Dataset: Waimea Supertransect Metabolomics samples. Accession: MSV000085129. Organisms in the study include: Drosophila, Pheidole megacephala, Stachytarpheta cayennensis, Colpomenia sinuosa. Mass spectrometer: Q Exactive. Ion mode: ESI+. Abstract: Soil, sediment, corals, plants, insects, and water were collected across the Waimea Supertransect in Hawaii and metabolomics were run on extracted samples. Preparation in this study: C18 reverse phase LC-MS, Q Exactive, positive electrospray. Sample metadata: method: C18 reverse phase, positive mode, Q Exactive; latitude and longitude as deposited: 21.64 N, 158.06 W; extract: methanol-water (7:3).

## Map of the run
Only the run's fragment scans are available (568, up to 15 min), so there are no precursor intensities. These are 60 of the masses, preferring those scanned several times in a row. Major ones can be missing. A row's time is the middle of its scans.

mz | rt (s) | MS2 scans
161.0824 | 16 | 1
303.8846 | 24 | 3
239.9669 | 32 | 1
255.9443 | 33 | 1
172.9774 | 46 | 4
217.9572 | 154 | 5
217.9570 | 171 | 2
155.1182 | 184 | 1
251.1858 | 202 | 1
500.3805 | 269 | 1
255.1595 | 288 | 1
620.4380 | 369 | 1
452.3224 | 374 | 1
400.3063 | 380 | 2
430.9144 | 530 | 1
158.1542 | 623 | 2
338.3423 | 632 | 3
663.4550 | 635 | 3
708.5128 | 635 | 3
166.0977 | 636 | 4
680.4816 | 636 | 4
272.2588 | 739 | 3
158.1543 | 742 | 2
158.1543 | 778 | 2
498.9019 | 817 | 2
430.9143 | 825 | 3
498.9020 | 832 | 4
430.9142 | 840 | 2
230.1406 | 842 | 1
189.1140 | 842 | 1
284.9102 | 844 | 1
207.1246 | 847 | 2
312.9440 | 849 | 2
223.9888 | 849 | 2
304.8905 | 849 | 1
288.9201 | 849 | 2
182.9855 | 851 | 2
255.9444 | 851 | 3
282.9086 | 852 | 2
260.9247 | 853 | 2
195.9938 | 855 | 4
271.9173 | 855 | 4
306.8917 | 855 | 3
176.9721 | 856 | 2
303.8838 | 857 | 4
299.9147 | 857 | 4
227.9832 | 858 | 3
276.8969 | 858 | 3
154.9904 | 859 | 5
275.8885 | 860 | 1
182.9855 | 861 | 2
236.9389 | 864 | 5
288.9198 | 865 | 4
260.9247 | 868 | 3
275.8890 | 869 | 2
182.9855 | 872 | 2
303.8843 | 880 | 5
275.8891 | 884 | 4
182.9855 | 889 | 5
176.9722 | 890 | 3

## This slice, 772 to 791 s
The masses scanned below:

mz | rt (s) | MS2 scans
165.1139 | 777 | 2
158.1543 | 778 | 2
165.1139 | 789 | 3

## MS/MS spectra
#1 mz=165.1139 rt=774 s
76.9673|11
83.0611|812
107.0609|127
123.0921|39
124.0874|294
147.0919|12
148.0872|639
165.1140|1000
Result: The ion is C8H13N4+.
Assigned peaks:
- 83.0611: C4H7N2+ (C4H6N2 lost)
- 107.0609: C6H7N2+ (C2H6N2 lost)
- 123.0921: C7H11N2+ (CH2N2 lost)
- 124.0874: C6H10N3+ (C2H3N lost)
- 148.0872: C8H10N3+ (NH3 lost)
- 165.1140: precursor

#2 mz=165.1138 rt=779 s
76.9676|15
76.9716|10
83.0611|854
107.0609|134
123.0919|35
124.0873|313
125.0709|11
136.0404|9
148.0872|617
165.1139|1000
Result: The ion is C8H13N4+.
Assigned peaks:
- 83.0611: C4H7N2+ (C4H6N2 lost)
- 107.0609: C6H7N2+ (C2H6N2 lost)
- 123.0919: C7H11N2+ (CH2N2 lost)
- 124.0873: C6H10N3+ (C2H3N lost)
- 148.0872: C8H10N3+ (NH3 lost)
- 165.1139: precursor

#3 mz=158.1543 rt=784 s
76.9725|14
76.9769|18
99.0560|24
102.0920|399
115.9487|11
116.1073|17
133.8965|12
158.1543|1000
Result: Ion C9H20NO+, likely [M+H]+ of C9H19NO; structure open.
Assigned peaks:
- 102.0920: C5H12NO+ (C4H8 lost)
- 116.1073: C6H14NO+ (C3H6 lost)
- 158.1543: precursor
Chance of each structure for C9H19NO [M+H]+:
- N-(2-methylpropyl)pentanamide, CCCCC(=O)NCC(C)C 0.10
- something else 0.90

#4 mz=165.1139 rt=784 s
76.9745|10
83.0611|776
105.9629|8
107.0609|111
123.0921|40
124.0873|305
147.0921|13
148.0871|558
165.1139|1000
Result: The ion is C8H13N4+.
Assigned peaks:
- 83.0611: C4H7N2+ (C4H6N2 lost)
- 107.0609: C6H7N2+ (C2H6N2 lost)
- 123.0921: C7H11N2+ (CH2N2 lost)
- 124.0873: C6H10N3+ (C2H3N lost)
- 148.0871: C8H10N3+ (NH3 lost)
- 165.1139: precursor

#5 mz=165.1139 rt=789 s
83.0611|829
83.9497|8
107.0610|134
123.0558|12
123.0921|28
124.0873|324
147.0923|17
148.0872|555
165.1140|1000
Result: The ion is C8H13N4+.
Assigned peaks:
- 83.0611: C4H7N2+ (C4H6N2 lost)
- 107.0610: C6H7N2+ (C2H6N2 lost)
- 124.0873: C6H10N3+ (C2H3N lost)
- 148.0872: C8H10N3+ (NH3 lost)
- 165.1140: precursor

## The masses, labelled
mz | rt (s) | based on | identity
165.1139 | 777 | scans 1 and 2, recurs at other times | C8H13N4+ (perhaps background, or a peak's tail)
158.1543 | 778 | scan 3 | probably C9H19NO [M+H]+
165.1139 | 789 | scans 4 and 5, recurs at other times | C8H13N4+ (perhaps background, or a peak's tail)